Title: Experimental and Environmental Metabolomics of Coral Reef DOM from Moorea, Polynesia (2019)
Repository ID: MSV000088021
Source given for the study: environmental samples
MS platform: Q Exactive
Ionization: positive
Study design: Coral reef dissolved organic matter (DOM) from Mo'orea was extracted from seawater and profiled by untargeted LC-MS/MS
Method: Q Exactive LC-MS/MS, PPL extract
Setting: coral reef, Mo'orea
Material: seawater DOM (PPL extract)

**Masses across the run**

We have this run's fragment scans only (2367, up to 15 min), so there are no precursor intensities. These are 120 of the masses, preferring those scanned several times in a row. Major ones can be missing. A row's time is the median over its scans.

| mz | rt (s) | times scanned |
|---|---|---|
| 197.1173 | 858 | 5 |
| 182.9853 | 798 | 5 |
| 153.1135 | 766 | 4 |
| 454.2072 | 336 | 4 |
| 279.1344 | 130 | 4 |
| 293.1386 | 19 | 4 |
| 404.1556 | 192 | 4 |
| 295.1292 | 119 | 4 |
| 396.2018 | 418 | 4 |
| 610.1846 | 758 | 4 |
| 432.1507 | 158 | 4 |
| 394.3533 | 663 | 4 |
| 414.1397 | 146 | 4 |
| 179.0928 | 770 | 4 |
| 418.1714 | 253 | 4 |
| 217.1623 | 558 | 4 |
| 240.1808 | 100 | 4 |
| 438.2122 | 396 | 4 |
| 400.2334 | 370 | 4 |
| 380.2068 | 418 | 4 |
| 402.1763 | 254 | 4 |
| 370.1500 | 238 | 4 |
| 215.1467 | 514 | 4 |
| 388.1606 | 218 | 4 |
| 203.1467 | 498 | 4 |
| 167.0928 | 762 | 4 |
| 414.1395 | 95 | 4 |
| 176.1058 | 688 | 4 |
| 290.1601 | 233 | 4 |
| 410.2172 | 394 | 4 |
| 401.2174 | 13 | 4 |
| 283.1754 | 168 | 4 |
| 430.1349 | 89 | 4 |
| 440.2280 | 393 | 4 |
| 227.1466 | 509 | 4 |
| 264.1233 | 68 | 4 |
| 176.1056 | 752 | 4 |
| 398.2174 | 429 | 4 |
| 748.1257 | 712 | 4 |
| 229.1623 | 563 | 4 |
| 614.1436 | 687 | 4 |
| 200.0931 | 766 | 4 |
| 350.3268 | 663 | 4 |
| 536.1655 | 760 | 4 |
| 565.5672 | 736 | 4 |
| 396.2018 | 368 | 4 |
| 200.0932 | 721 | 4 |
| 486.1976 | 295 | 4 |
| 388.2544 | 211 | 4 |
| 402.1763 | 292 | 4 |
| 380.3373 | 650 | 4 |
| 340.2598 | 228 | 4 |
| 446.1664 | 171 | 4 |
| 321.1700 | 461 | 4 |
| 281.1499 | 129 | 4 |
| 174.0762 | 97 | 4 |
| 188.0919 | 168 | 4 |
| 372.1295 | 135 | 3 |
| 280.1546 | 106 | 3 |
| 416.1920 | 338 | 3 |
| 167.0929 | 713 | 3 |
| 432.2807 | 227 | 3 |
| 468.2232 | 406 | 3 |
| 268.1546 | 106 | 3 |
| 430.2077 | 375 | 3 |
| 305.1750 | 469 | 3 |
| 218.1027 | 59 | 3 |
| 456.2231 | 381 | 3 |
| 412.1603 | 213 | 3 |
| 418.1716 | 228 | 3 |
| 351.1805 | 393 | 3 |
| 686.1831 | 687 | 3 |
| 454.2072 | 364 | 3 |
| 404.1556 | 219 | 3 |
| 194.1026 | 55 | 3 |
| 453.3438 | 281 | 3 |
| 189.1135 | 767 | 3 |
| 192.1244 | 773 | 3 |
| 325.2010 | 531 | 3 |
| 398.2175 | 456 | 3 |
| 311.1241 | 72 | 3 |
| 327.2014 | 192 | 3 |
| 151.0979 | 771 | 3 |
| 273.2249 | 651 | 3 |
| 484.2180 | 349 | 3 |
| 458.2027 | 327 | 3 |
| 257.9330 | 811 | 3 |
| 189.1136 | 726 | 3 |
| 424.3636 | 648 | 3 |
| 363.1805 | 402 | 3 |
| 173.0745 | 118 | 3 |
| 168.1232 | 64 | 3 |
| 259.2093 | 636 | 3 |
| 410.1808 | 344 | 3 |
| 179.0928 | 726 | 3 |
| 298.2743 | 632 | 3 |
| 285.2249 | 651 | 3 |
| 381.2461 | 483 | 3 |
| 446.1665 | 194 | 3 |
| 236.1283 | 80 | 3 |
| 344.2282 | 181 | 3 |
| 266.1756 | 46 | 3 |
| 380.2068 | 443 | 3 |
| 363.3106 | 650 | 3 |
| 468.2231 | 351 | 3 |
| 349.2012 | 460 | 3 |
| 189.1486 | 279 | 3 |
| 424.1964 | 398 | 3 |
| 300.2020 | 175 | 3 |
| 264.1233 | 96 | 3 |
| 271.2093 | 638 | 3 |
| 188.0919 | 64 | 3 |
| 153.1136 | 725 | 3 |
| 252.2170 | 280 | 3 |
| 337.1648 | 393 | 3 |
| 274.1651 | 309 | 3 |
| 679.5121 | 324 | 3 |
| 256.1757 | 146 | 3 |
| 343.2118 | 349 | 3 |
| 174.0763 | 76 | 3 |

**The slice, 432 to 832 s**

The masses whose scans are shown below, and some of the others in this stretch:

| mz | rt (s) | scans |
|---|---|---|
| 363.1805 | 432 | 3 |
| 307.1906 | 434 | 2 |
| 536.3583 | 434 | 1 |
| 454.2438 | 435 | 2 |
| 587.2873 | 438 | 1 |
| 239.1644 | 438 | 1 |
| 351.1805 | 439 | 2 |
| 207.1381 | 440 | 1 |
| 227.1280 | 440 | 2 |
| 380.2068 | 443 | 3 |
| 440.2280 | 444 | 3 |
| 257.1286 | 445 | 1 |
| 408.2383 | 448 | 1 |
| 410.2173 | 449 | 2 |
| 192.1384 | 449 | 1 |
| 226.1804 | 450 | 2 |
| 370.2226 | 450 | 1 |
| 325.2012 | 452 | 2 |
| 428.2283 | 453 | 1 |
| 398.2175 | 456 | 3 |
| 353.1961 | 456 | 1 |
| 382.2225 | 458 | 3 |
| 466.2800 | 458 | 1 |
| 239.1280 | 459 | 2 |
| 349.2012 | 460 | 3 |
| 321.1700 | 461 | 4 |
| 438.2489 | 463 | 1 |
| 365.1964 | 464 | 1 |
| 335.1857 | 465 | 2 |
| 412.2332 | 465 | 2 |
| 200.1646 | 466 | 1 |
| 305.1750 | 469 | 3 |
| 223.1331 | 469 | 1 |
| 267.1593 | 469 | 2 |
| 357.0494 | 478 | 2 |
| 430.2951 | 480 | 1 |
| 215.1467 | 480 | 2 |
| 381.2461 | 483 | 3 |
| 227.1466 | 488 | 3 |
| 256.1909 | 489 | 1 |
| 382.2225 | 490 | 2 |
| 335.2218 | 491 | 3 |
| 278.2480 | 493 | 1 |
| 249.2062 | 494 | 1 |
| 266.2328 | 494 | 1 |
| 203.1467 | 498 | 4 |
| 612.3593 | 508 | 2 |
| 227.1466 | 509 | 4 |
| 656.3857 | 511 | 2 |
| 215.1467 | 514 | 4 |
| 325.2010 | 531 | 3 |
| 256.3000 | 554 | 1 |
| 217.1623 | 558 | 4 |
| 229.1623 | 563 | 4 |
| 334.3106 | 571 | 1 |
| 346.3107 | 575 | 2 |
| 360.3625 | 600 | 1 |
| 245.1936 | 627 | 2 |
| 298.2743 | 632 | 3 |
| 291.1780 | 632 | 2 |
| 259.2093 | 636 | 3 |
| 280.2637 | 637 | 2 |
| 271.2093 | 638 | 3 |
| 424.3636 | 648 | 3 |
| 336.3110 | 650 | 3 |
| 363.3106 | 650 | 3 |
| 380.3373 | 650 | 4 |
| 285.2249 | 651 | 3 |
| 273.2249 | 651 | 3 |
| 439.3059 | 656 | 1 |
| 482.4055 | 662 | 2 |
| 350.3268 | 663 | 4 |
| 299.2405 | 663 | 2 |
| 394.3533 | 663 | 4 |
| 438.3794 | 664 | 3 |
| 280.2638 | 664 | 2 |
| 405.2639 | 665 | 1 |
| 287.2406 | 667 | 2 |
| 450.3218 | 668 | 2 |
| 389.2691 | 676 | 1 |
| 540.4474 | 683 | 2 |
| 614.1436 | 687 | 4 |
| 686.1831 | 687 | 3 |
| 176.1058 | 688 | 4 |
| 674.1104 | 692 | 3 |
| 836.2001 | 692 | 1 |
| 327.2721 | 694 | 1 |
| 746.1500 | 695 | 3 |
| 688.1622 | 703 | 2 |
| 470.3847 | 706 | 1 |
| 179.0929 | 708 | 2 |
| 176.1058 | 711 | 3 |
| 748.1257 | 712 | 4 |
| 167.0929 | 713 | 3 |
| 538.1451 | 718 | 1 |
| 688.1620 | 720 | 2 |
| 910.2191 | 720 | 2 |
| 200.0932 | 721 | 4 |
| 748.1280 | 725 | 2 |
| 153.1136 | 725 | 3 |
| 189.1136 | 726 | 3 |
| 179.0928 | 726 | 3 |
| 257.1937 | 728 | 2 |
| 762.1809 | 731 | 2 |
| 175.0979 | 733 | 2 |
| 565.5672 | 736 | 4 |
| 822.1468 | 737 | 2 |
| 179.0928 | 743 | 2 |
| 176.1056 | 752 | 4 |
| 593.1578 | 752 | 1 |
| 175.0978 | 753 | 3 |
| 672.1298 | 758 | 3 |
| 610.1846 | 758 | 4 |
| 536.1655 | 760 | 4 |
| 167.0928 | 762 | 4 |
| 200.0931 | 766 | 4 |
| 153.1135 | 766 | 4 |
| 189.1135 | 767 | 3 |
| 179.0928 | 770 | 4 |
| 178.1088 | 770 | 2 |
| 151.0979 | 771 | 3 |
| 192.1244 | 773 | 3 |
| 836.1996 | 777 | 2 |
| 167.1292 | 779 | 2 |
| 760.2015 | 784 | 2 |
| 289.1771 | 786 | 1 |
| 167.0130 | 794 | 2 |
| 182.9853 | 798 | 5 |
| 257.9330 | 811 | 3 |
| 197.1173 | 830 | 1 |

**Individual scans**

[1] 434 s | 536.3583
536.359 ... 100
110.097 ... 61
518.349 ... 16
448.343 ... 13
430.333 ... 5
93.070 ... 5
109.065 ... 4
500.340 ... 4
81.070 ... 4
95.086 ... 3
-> Ion formula C30H50NO7+; adduct and structure open.
Peak formulas, by exact mass: 536.359 precursor | 518.349 C30H48NO6+ (loss of H2O) | 500.340 C30H46NO5+ (loss of 2 H2O) | 448.343 C27H46NO4+ (loss of C3H4O3) | 430.333 C27H44NO3+ | 110.097 C7H12N+ | 109.065 C7H9O+ | 95.086 C7H11+ | 93.070 C7H9+ | 81.070 C6H9+

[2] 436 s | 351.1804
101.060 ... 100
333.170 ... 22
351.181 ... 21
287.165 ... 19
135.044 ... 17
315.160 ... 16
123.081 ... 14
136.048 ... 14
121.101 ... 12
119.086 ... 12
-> Ion formula C19H27O6+; adduct and structure open.
Peak formulas, by exact mass: 351.181 precursor | 333.170 C19H25O5+ (loss of H2O) | 315.160 C19H23O4+ (loss of 2 H2O) | 287.165 C18H23O3+ (loss of CH2O2 + H2O) | 135.044 C8H7O2+ | 123.081 C8H11O+ | 121.101 C9H13+ | 119.086 C9H11+ | 101.060 C5H9O2+

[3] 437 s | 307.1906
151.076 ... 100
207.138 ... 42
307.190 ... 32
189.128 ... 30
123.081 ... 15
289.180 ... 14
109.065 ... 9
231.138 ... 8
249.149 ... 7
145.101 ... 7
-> Ion formula C18H27O4+; adduct and structure open.
Peak formulas, by exact mass: 307.190 precursor | 289.180 C18H25O3+ (loss of H2O) | 249.149 C15H21O3+ (loss of C3H6O) | 231.138 C15H19O2+ (loss of C3H8O2) | 207.138 C13H19O2+ | 189.128 C13H17O+ | 151.076 C9H11O2+ | 145.101 C11H13+ | 123.081 C8H11O+ | 109.065 C7H9O+

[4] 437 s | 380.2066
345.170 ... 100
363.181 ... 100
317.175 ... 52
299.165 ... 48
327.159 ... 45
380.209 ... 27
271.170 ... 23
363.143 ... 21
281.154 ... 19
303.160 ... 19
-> Likely formula C20H26O6 ([M+NH4]+, ion C20H30NO6+).
Peak formulas, by exact mass: 380.209 precursor | 363.181 C20H27O6+ (loss of NH3) | 345.170 C20H25O5+ (loss of H2O + NH3) | 327.159 C20H23O4+ (loss of 2 H2O + NH3) | 317.175 C19H25O4+ (loss of CH5NO2) | 303.160 C18H23O4+ (loss of C2H7NO2) | 299.165 C19H23O3+ | 281.154 C19H21O2+ | 271.170 C18H23O2+

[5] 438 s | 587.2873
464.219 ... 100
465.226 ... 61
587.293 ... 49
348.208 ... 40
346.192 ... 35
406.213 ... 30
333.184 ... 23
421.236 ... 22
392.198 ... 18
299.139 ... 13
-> Likely formula C33H38N4O6 ([M+H]+, ion C33H39N4O6+). Class: Tetrapyrroles and derivatives.
Peak formulas, by exact mass: 587.293 precursor | 465.226 C28H33O6+ | 464.219 C26H30N3O5+ | 406.213 C24H28N3O3+ | 392.198 C23H26N3O3+ | 348.208 C22H26N3O+ | 346.192 C22H24N3O+ | 299.139 C17H19N2O3+
Ranked candidates for C33H38N4O6 [M+H]+: C=CC1=C(C)C(Cc2[nH]c(C=c3[nH]c(=CC4=NC(=O)C(C)C4=CC)c(C)c3CCC(=O)O)c(CCC(=O)O)c2C)NC1=O 0.46 | not listed 0.54

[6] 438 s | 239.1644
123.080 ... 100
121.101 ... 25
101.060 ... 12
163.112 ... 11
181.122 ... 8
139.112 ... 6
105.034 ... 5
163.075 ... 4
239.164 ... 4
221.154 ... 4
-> Ion formula C14H23O3+; adduct and structure open.
Peak formulas, by exact mass: 239.164 precursor | 221.154 C14H21O2+ (loss of H2O) | 181.122 C11H17O2+ (loss of C3H6O) | 163.112 C11H15O+ (loss of C3H8O2) | 139.112 C9H15O+ | 123.080 C8H11O+ | 121.101 C9H13+ | 105.034 C7H5O+ | 101.060 C5H9O2+

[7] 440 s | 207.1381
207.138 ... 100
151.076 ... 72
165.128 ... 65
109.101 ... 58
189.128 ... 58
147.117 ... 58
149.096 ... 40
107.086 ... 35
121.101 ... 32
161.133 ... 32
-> Ion formula C13H19O2+; adduct and structure open.
Peak formulas, by exact mass: 207.138 precursor | 189.128 C13H17O+ (loss of H2O) | 165.128 C11H17O+ (loss of C2H2O) | 161.133 C12H17+ (loss of CH2O2) | 151.076 C9H11O2+ (loss of C4H8) | 149.096 C10H13O+ (loss of C3H6O) | 147.117 C11H15+ (loss of C2H4O2) | 121.101 C9H13+ (loss of C4H6O2) | 109.101 C8H13+ (loss of C5H6O2) | 107.086 C8H11+

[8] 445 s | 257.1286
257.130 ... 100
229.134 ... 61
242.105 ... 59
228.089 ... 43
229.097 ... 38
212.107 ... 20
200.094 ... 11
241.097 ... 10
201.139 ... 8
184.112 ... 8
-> Ion formula C15H17N2O2+; adduct and structure open.
Peak formulas, by exact mass: 257.130 precursor | 242.105 C14H14N2O2+• | 241.097 C14H13N2O2+ (loss of CH4) | 229.134 C14H17N2O+ (loss of CO) | 229.097 C13H13N2O2+ (loss of C2H4) | 228.089 C13H12N2O2+• | 212.107 C14H14NO+ (loss of CH3NO) | 201.139 C13H17N2+ (loss of C2O2) | 200.094 C12H12N2O+• | 184.112 C13H14N+ (loss of C2H3NO2)

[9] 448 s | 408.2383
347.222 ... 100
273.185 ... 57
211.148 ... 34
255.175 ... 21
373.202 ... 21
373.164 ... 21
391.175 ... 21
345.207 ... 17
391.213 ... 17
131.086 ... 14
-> Likely formula C22H30O6 ([M+NH4]+, ion C22H34NO6+).
Peak formulas, by exact mass: 391.213 C22H31O6+ (loss of NH3) | 373.202 C22H29O5+ (loss of H2O + NH3) | 347.222 C21H31O4+ (loss of CH3NO2) | 345.207 C21H29O4+ (loss of CH5NO2) | 273.185 C18H25O2+ | 255.175 C18H23O+ | 211.148 C16H19+ | 131.086 C10H11+

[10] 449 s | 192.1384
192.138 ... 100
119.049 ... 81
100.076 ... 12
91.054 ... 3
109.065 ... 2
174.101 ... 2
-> Best structure, with high confidence: DEET, CCN(CC)C(=O)c1cccc(C)c1 (C12H17NO, [M+H]+). Class: Benzene and substituted derivatives.
Peak formulas, by exact mass: 192.138 precursor | 119.049 C8H7O+ (*C(=O)c1cccc(C)c1) | 100.076 C5H10NO+ (*C(=O)N(CC)CC)
Ranked candidates for C12H17NO [M+H]+: DEET, CCN(CC)C(=O)c1cccc(C)c1 0.94 | not listed 0.06

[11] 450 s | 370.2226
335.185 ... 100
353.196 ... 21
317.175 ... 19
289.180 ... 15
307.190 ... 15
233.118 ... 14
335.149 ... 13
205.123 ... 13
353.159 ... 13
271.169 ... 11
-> Likely formula C19H28O6 ([M+NH4]+, ion C19H32NO6+).
Peak formulas, by exact mass: 353.196 C19H29O6+ (loss of NH3) | 335.185 C19H27O5+ (loss of H2O + NH3) | 317.175 C19H25O4+ (loss of 2 H2O + NH3) | 307.190 C18H27O4+ (loss of CH5NO2) | 289.180 C18H25O3+ | 271.169 C18H23O2+ | 205.123 C13H17O2+

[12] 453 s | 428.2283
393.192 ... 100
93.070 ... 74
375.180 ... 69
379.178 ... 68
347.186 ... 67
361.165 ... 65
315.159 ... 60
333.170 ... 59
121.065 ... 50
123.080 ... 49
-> Likely formula C21H30O8 ([M+NH4]+, ion C21H34NO8+).
Peak formulas, by exact mass: 393.192 C21H29O7+ (loss of H2O + NH3) | 375.180 C21H27O6+ (loss of 2 H2O + NH3) | 361.165 C20H25O6+ | 347.186 C20H27O5+ | 333.170 C19H25O5+ | 315.159 C19H23O4+ | 123.080 C8H11O+ | 121.065 C8H9O+ | 93.070 C7H9+

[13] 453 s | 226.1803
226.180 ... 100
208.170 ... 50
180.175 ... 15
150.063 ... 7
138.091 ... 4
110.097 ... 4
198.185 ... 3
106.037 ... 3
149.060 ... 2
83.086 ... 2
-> Likely formula C13H23NO2 ([M+H]+, ion C13H24NO2+).
Peak formulas, by exact mass: 226.180 precursor | 208.170 C13H22NO+ (loss of H2O) | 198.185 C12H24NO+ (loss of CO) | 180.175 C12H22N+ (loss of CH2O2) | 138.091 C8H12NO+ (loss of C5H12O) | 110.097 C7H12N+ | 83.086 C6H11+

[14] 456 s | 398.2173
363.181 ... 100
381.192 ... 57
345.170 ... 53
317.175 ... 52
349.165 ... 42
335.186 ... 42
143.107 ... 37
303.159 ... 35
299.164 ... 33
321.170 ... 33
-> Likely formula C20H28O7 ([M+NH4]+, ion C20H32NO7+).
Peak formulas, by exact mass: 381.192 C20H29O7+ (loss of NH3) | 363.181 C20H27O6+ (loss of H2O + NH3) | 349.165 C19H25O6+ | 345.170 C20H25O5+ (loss of 2 H2O + NH3) | 335.186 C19H27O5+ (loss of CH5NO2) | 321.170 C18H25O5+ (loss of C2H7NO2) | 317.175 C19H25O4+ | 303.159 C18H23O4+ | 299.164 C19H23O3+ | 143.107 C8H15O2+

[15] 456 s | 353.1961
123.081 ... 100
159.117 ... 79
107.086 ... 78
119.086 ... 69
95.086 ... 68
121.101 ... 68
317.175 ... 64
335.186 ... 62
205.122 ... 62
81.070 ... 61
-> Ion formula C19H29O6+; adduct and structure open.
Peak formulas, by exact mass: 335.186 C19H27O5+ (loss of H2O) | 317.175 C19H25O4+ (loss of 2 H2O) | 205.122 C13H17O2+ | 159.117 C12H15+ | 123.081 C8H11O+ | 121.101 C9H13+ | 119.086 C9H11+ | 107.086 C8H11+ | 95.086 C7H11+ | 81.070 C6H9+

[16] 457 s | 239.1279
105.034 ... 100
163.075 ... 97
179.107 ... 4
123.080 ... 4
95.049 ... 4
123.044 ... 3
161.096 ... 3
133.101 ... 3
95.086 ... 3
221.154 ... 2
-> Likely formula C13H18O4 ([M+H]+, ion C13H19O4+). Class: Benzene and substituted derivatives.
Peak formulas, by exact mass: 163.075 C10H11O2+ (loss of C3H8O2) | 105.034 C7H5O+

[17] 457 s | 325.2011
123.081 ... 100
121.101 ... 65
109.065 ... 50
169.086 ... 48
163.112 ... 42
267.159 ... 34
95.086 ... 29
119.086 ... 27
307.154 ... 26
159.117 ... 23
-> Ion formula C18H29O5+; adduct and structure open. This ion alone may not settle the call.
Peak formulas, by exact mass: 267.159 C15H23O4+ (loss of C3H6O) | 169.086 C9H13O3+ | 163.112 C11H15O+ | 159.117 C12H15+ | 123.081 C8H11O+ | 121.101 C9H13+ | 119.086 C9H11+ | 109.065 C7H9O+ | 95.086 C7H11+

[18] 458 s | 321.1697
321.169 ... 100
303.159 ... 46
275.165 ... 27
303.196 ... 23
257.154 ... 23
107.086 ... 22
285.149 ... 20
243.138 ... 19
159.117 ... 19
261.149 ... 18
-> Likely formula C18H24O5 ([M+H]+, ion C18H25O5+).
Peak formulas, by exact mass: 321.169 precursor | 303.159 C18H23O4+ (loss of H2O) | 285.149 C18H21O3+ (loss of 2 H2O) | 275.165 C17H23O3+ (loss of CH2O2) | 261.149 C16H21O3+ (loss of C2H4O2) | 257.154 C17H21O2+ (loss of CH2O2 + H2O) | 243.138 C16H19O2+ (loss of C2H6O3) | 159.117 C12H15+ | 107.086 C8H11+

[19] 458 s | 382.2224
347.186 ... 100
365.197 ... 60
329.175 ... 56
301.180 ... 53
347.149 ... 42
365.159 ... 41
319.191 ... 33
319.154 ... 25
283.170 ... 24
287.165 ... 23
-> Likely formula C20H28O6 ([M+NH4]+, ion C20H32NO6+).
Peak formulas, by exact mass: 365.197 C20H29O6+ (loss of NH3) | 347.186 C20H27O5+ (loss of H2O + NH3) | 329.175 C20H25O4+ (loss of 2 H2O + NH3) | 319.191 C19H27O4+ (loss of CH5NO2) | 319.154 C18H23O5+ | 301.180 C19H25O3+ | 287.165 C18H23O3+ | 283.170 C19H23O2+

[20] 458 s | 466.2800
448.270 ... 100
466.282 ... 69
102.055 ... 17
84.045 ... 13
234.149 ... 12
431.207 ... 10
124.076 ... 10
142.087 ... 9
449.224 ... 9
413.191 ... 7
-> Ion formula C25H40NO7+; adduct and structure open.
Peak formulas, by exact mass: 466.282 precursor | 448.270 C25H38NO6+ (loss of H2O) | 234.149 C14H20NO2+ | 142.087 C7H12NO2+ | 124.076 C7H10NO+ | 102.055 C4H8NO2+ | 84.045 C4H6NO+

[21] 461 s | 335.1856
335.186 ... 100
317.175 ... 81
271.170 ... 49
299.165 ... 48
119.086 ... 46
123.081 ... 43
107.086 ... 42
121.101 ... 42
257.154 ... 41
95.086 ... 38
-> Ion formula C19H27O5+; adduct and structure open.
Peak formulas, by exact mass: 335.186 precursor | 317.175 C19H25O4+ (loss of H2O) | 299.165 C19H23O3+ (loss of 2 H2O) | 271.170 C18H23O2+ (loss of CH2O2 + H2O) | 257.154 C17H21O2+ (loss of C2H6O3) | 123.081 C8H11O+ | 121.101 C9H13+ | 119.086 C9H11+ | 107.086 C8H11+ | 95.086 C7H11+

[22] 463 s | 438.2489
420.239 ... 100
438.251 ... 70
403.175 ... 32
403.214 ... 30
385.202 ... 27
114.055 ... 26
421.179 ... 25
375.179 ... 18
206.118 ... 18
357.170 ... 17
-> Ion formula C23H36NO7+; adduct and structure open.
Peak formulas, by exact mass: 438.251 precursor | 420.239 C23H34NO6+ (loss of H2O) | 385.202 C23H29O5+ (loss of 2 H2O + NH3) | 357.170 C21H25O5+ | 206.118 C12H16NO2+

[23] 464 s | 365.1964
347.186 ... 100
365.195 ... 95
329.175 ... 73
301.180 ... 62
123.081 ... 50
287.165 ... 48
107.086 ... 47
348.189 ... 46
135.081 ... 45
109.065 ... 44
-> Ion formula C20H29O6+; adduct and structure open.
Peak formulas, by exact mass: 365.195 precursor | 347.186 C20H27O5+ (loss of H2O) | 329.175 C20H25O4+ (loss of 2 H2O) | 301.180 C19H25O3+ (loss of CH2O2 + H2O) | 287.165 C18H23O3+ (loss of C2H6O3) | 135.081 C9H11O+ | 123.081 C8H11O+ | 109.065 C7H9O+ | 107.086 C8H11+

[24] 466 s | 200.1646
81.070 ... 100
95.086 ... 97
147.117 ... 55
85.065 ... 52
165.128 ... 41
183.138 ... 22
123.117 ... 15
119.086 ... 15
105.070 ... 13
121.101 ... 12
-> Ion formula C11H22NO2+; adduct and structure open.
Peak formulas, by exact mass: 183.138 C11H19O2+ (loss of NH3) | 165.128 C11H17O+ (loss of H2O + NH3) | 147.117 C11H15+ (loss of 2 H2O + NH3) | 123.117 C9H15+ (loss of C2H7NO2) | 121.101 C9H13+ | 119.086 C9H11+ | 105.070 C8H9+ | 95.086 C7H11+ | 85.065 C5H9O+ | 81.070 C6H9+

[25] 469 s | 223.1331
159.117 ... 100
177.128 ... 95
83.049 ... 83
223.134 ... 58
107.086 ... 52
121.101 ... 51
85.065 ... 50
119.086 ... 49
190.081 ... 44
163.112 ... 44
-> Likely formula C13H18O3 ([M+H]+, ion C13H19O3+).
Peak formulas, by exact mass: 223.134 precursor | 177.128 C12H17O+ (loss of CH2O2) | 163.112 C11H15O+ (loss of C2H4O2) | 159.117 C12H15+ (loss of CH2O2 + H2O) | 121.101 C9H13+ | 119.086 C9H11+ | 107.086 C8H11+ | 85.065 C5H9O+ | 83.049 C5H7O+

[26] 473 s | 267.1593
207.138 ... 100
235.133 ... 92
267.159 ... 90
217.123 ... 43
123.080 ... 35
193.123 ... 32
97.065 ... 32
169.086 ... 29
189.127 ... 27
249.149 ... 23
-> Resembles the [M+H]+ spectrum of Methyl jasmonate (CCC=CCC1C(=O)CCC1CC(=O)OC, m/z 225.1485); the precursor differs by +C2H2O. That gives C15H22O4 ([M+H]+). Treat the relationship as a lead only.
Peak formulas, by exact mass: 267.159 precursor | 249.149 C15H21O3+ (loss of H2O) | 235.133 C14H19O3+ (loss of CH4O) | 217.123 C14H17O2+ | 207.138 C13H19O2+ (loss of C2H4O2) | 193.123 C12H17O2+ (loss of C3H6O2) | 189.127 C13H17O+ (loss of C2H6O3) | 169.086 C9H13O3+ (loss of C6H10O) | 123.080 C8H11O+ | 97.065 C6H9O+

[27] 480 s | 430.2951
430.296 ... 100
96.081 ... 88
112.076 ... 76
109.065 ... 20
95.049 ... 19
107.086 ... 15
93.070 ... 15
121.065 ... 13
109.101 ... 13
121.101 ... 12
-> Ion formula C26H40NO4+; adduct and structure open.
Peak formulas, by exact mass: 430.296 precursor | 121.101 C9H13+ | 121.065 C8H9O+ | 112.076 C6H10NO+ | 109.101 C8H13+ | 109.065 C7H9O+ | 107.086 C8H11+ | 96.081 C6H10N+ | 95.049 C6H7O+ | 93.070 C7H9+

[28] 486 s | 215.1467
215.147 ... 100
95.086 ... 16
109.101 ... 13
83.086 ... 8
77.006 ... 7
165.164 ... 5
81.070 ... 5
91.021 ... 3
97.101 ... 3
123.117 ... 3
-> Likely formula C12H22OS ([M+H]+, ion C12H23OS+).
Peak formulas, by exact mass: 215.147 precursor | 165.164 C12H21+ (loss of H2OS) | 123.117 C9H15+ (loss of C3H8OS) | 109.101 C8H13+ | 97.101 C7H13+ | 95.086 C7H11+ | 91.021 C3H7OS+ | 83.086 C6H11+ | 81.070 C6H9+ | 77.006 C2H5OS+

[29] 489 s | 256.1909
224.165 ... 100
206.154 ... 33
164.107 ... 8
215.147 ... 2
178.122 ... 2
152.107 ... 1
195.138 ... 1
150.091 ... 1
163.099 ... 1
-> Likely formula C14H25NO3 ([M+H]+, ion C14H26NO3+).
Peak formulas, by exact mass: 224.165 C13H22NO2+ (loss of CH4O) | 206.154 C13H20NO+

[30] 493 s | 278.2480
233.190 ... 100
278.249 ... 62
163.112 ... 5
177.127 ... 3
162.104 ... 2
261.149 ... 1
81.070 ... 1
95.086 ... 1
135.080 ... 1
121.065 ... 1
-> Ion formula C18H32NO+; adduct and structure open. Class: Benzene and substituted derivatives.
Peak formulas, by exact mass: 278.249 precursor | 233.190 C16H25O+ (loss of C2H7N) | 163.112 C11H15O+

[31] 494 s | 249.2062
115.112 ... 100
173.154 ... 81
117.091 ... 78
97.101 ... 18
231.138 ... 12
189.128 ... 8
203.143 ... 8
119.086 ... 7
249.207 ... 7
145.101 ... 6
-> Likely formula C13H28O4 ([M+H]+, ion C13H29O4+). Class: Organooxygen compounds.
Peak formulas, by exact mass: 249.207 precursor | 173.154 C10H21O2+ (loss of C3H8O2) | 119.086 C9H11+ | 117.091 C6H13O2+ | 115.112 C7H15O+ | 97.101 C7H13+

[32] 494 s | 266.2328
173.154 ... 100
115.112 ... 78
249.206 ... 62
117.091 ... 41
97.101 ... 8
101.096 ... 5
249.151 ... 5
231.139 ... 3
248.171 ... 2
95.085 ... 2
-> Comes out with scan 31, and the two masses fit one molecule, C13H28O4, as [M+H]+ there and [M+NH4]+ here. [M+NH4]+ of C13H28O4, probably Tri(propylene glycol) butyl ether, CCCCOCC(C)OCC(C)OCC(C)O.
Peak formulas, by exact mass: 249.206 C13H29O4+ (loss of NH3) | 173.154 C10H21O2+ (*C(C)COC(C)COCCCC) | 117.091 C6H13O2+ (*CC(C)OCC(C)O) | 115.112 C7H15O+ (*C(C)COCCCC) | 101.096 C6H13O+ | 97.101 C7H13+
Ranked candidates for C13H28O4 [M+NH4]+: Tri(propylene glycol) butyl ether, CCCCOCC(C)OCC(C)OCC(C)O 0.71 | 3-[3-(3-butoxypropoxy)propoxy]propan-1-ol, CCCCOCCCOCCCOCCCO 0.08 | not listed 0.21

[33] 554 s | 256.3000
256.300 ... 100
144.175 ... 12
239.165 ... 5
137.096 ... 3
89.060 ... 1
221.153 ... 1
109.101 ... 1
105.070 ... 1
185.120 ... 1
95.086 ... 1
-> Tentative composition C17H38N+. This scan alone may not settle the call.
Peak formulas, by exact mass: 256.300 precursor | 144.175 C9H22N+

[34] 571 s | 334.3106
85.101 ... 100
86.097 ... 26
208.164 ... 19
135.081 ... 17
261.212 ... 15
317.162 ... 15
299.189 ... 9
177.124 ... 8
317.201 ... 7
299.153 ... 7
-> Tentative composition C22H40NO+.
Peak formulas, by exact mass: 135.081 C9H11O+ | 86.097 C5H12N+ | 85.101 C6H13+

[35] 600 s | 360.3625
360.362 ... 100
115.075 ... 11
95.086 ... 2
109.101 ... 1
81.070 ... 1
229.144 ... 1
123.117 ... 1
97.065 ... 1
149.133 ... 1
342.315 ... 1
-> By mass alone: 149.133 C11H17+, 123.117 C9H15+, 115.075 C6H11O2+, 109.101 C8H13+, 97.065 C6H9O+, 95.086 C7H11+, 81.070 C6H9+.

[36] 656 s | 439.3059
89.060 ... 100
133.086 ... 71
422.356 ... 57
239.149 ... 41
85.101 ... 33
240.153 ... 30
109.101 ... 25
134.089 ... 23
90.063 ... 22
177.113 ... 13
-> Likely formula C25H42O6 ([M+H]+, ion C25H43O6+).
Peak formulas, by exact mass: 239.149 C10H23O6+ | 109.101 C8H13+ | 85.101 C6H13+

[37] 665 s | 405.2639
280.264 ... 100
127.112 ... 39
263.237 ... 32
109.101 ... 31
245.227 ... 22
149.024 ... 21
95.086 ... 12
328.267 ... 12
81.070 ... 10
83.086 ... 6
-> Likely formula C24H36O5 ([M+H]+, ion C24H37O5+). Class: Benzene and substituted derivatives. This scan alone may not settle the call.
Peak formulas, by exact mass: 263.237 C18H31O+ | 245.227 C18H29+ | 149.024 C8H5O3+ | 127.112 C8H15O+ | 109.101 C8H13+ | 95.086 C7H11+ | 83.086 C6H11+ | 81.070 C6H9+

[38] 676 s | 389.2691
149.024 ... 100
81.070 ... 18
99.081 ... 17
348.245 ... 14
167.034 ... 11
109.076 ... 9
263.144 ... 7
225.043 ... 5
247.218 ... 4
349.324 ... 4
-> Likely formula C24H36O4 ([M+H]+, ion C24H37O4+).
Peak formulas, by exact mass: 167.034 C8H7O4+ | 149.024 C8H5O3+ | 99.081 C6H11O+ | 81.070 C6H9+
Ranked candidates for C24H36O4 [M+H]+: 2-[(E)-hexadec-11-enoxy]carbonylbenzoic acid, CCCCC=CCCCCCCCCCCOC(=O)c1ccccc1C(=O)O 0.10 | 2-[(E)-hexadec-13-enoxy]carbonylbenzoic acid, CCC=CCCCCCCCCCCCCOC(=O)c1ccccc1C(=O)O 0.09 | 2-[(E)-hexadec-10-enoxy]carbonylbenzoic acid, CCCCCC=CCCCCCCCCCOC(=O)c1ccccc1C(=O)O 0.03 | 2-[(E)-hexadec-12-enoxy]carbonylbenzoic acid, CCCC=CCCCCCCCCCCCOC(=O)c1ccccc1C(=O)O 0.03 | not listed 0.75

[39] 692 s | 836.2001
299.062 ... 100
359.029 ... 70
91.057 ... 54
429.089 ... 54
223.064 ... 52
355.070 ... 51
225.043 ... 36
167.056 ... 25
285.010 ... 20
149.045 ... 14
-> Reads as siloxane background ion.

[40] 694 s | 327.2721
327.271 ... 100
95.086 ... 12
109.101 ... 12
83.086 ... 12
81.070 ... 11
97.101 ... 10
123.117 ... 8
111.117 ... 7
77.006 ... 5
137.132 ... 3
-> Tentative composition C20H39OS+.
Peak formulas, by exact mass: 327.271 precursor | 137.132 C10H17+ | 123.117 C9H15+ | 111.117 C8H15+ | 109.101 C8H13+ | 97.101 C7H13+ | 95.086 C7H11+ | 83.086 C6H11+ | 81.070 C6H9+ | 77.006 C2H5OS+

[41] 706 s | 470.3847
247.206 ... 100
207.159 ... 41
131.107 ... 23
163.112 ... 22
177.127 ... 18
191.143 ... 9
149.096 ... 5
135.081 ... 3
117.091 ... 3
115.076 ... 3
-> Ion formula C27H52NO5+; adduct and structure open. This scan alone may not settle the call.
Peak formulas, by exact mass: 247.206 C17H27O+ | 207.159 C10H23O4+ | 191.143 C13H19O+ | 177.127 C12H17O+ | 163.112 C11H15O+ | 149.096 C10H13O+ | 131.107 C7H15O2+

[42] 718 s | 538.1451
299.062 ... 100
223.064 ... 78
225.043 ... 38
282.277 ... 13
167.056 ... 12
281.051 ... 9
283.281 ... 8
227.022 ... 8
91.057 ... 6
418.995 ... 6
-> Reads as siloxane background ion.

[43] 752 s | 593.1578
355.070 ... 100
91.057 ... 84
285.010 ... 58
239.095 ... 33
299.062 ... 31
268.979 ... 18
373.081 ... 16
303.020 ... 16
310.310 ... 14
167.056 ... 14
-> Reads as siloxane background ion.

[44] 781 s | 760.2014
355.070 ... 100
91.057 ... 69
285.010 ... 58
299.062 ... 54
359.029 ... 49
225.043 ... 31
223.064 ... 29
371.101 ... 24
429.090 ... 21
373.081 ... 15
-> Reads as siloxane background ion.

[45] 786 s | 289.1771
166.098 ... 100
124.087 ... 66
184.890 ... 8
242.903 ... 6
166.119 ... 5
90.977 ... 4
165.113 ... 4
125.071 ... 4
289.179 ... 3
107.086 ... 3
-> Likely formula C14H20N6O ([M+H]+, ion C14H21N6O+). This scan alone may not settle the call.
Peak formulas, by exact mass: 289.179 precursor | 166.098 C8H12N3O+ | 124.087 C6H10N3+

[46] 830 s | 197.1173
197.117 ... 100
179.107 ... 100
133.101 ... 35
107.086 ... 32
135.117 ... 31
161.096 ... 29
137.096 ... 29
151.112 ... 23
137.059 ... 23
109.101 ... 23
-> Tentatively Loliolide, CC1(C)CC(O)CC2(C)OC(=O)C=C12 (C11H16O3, [M+H]+). Class: Benzofurans.
Peak formulas, by exact mass: 197.117 precursor | 179.107 C11H15O2+ (loss of H2O) | 161.096 C11H13O+ (loss of 2 H2O) | 151.112 C10H15O+ (loss of CH2O2) | 137.096 C9H13O+ (loss of C2H4O2) | 137.059 C8H9O2+ (loss of C3H8O) | 135.117 C10H15+ (loss of CH2O3) | 133.101 C10H13+ (loss of CH2O2 + H2O) | 109.101 C8H13+ (loss of C3H4O3) | 107.086 C8H11+ (loss of C3H6O3)
Ranked candidates for C11H16O3 [M+H]+: Loliolide, CC1(C)CC(O)CC2(C)OC(=O)C=C12 0.53 | not listed 0.47

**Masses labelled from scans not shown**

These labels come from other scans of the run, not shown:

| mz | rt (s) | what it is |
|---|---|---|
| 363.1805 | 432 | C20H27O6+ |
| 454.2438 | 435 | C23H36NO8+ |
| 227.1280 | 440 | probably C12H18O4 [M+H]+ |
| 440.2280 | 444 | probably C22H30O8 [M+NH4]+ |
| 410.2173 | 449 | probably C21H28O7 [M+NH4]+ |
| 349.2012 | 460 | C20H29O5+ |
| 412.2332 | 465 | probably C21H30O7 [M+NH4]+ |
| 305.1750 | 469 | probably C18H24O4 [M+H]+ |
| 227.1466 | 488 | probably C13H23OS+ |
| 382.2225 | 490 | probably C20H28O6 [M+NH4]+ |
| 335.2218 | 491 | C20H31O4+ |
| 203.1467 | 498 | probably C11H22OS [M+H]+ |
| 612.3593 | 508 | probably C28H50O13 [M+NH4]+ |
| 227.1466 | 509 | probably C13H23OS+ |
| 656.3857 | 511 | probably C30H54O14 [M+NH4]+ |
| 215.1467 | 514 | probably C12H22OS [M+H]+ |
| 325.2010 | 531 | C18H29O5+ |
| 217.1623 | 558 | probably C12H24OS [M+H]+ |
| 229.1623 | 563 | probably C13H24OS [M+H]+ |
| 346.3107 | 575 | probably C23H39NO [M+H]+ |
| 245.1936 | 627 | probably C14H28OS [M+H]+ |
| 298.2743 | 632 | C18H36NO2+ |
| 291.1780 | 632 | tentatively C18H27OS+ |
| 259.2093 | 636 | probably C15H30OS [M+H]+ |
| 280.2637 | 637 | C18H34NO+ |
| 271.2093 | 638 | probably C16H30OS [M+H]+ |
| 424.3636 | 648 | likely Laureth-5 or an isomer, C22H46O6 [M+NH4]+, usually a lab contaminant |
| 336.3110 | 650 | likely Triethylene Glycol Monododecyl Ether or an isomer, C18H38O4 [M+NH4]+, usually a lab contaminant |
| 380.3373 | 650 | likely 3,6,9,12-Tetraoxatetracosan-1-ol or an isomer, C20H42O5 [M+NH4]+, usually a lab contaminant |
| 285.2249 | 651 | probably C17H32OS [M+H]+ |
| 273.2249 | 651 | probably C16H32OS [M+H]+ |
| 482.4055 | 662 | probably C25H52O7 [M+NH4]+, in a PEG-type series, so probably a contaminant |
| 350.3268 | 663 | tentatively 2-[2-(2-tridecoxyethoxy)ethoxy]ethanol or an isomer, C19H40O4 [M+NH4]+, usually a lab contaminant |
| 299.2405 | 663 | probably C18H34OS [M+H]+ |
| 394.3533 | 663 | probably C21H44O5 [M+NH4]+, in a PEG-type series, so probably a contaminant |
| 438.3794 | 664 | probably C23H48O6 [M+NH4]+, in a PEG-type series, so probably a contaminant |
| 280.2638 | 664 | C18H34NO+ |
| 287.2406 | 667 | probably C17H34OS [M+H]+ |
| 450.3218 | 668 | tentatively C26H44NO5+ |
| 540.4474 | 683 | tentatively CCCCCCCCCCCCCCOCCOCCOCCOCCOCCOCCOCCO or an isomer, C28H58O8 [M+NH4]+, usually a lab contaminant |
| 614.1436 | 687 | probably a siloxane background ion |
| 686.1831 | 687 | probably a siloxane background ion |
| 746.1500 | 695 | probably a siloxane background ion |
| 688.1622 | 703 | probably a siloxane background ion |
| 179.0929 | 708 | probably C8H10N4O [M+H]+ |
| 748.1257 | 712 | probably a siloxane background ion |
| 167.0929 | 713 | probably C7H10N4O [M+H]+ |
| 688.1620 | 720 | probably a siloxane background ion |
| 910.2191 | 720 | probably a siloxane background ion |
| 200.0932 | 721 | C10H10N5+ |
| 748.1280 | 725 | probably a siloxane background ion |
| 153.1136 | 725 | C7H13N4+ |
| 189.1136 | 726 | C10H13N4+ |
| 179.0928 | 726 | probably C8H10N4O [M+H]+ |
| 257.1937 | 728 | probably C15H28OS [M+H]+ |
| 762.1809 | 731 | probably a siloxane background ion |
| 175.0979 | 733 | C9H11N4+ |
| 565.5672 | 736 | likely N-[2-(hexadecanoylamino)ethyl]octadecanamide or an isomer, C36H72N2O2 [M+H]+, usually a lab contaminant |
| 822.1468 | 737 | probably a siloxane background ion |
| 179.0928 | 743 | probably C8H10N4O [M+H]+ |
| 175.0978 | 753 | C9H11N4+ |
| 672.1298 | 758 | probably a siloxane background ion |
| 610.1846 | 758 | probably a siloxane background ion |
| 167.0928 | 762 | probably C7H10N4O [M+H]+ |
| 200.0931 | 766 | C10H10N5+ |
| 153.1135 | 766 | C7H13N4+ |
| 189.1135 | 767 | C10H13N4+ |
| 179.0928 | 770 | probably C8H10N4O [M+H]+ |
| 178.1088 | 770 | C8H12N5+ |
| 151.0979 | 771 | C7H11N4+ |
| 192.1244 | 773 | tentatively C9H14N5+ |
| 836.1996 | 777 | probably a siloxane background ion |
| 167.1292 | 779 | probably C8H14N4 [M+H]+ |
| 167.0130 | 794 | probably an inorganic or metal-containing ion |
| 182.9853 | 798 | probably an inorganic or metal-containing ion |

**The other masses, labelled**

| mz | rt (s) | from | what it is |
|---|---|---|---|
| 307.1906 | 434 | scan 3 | C18H27O4+ |
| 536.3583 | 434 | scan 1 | C30H50NO7+ |
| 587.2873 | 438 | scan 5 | probably C33H38N4O6 [M+H]+ |
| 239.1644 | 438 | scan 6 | C14H23O3+ |
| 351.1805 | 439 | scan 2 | C19H27O6+ |
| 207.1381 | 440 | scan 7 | C13H19O2+ |
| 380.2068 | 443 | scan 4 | probably C20H26O6 [M+NH4]+ |
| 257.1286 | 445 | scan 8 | C15H17N2O2+ |
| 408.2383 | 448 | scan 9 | probably C22H30O6 [M+NH4]+ |
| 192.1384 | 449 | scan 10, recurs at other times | DEET, C12H17NO [M+H]+ (perhaps background, or a peak's tail) |
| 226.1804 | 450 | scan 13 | probably C13H23NO2 [M+H]+ |
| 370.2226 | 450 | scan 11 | probably C19H28O6 [M+NH4]+ |
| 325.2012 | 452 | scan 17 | probably C18H29O5+ |
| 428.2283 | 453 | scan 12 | probably C21H30O8 [M+NH4]+ |
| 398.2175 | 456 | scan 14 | probably C20H28O7 [M+NH4]+ |
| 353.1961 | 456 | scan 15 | C19H29O6+ |
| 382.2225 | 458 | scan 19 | probably C20H28O6 [M+NH4]+ |
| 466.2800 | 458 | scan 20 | C25H40NO7+ |
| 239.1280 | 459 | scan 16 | probably C13H18O4 [M+H]+ |
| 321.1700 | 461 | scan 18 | probably C18H24O5 [M+H]+ |
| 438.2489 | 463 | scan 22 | C23H36NO7+ |
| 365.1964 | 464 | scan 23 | C20H29O6+ |
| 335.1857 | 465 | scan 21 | C19H27O5+ |
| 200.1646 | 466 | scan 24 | C11H22NO2+ |
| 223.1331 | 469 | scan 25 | probably C13H18O3 [M+H]+ |
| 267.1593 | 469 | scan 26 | probably C15H22O4 [M+H]+ |
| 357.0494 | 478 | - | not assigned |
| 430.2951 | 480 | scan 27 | C26H40NO4+ |
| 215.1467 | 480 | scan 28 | probably C12H22OS [M+H]+ |
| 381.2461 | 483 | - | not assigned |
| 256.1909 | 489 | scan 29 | probably C14H25NO3 [M+H]+ |
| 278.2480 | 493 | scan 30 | C18H32NO+ |
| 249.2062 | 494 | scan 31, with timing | probably [M+H]+ of the molecule that gives 266.2328 (likely Tri(propylene glycol) butyl ether), usually a lab contaminant |
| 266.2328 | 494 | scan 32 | likely Tri(propylene glycol) butyl ether, C13H28O4 [M+NH4]+, usually a lab contaminant |
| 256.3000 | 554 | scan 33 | tentatively C17H38N+ |
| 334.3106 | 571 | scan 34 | tentatively C22H40NO+ |
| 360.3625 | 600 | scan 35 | not assigned |
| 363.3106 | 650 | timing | probably [M+H]+ of the molecule that gives 380.3373 (likely 3,6,9,12-Tetraoxatetracosan-1-ol or an isomer), usually a lab contaminant |
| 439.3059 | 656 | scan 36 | probably C25H42O6 [M+H]+ |
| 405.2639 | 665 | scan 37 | probably C24H36O5 [M+H]+ |
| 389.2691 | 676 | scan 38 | probably C24H36O4 [M+H]+ |
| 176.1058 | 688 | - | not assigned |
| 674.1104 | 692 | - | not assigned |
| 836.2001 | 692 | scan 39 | probably a siloxane background ion |
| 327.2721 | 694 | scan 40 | tentatively C20H39OS+ |
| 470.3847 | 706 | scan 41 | probably C27H52NO5+ |
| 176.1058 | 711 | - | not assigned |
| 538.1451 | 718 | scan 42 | probably a siloxane background ion |
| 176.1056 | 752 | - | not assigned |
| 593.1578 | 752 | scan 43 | probably a siloxane background ion |
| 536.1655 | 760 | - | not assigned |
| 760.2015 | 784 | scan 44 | probably a siloxane background ion |
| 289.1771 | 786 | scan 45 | probably C14H20N6O [M+H]+ |
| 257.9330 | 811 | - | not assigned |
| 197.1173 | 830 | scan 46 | tentatively Loliolide, C11H16O3 [M+H]+ |

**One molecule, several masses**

- At 494 s, 2 masses probably come from one molecule, likely Tri(propylene glycol) butyl ether (C13H28O4), usually a lab contaminant: 266.2328 [M+NH4]+ and 249.2062 [M+H]+.
- At 650 s, 2 masses probably come from one molecule, likely 3,6,9,12-Tetraoxatetracosan-1-ol or an isomer (C20H42O5), usually a lab contaminant: 380.3373 [M+NH4]+ and 363.3106 [M+H]+.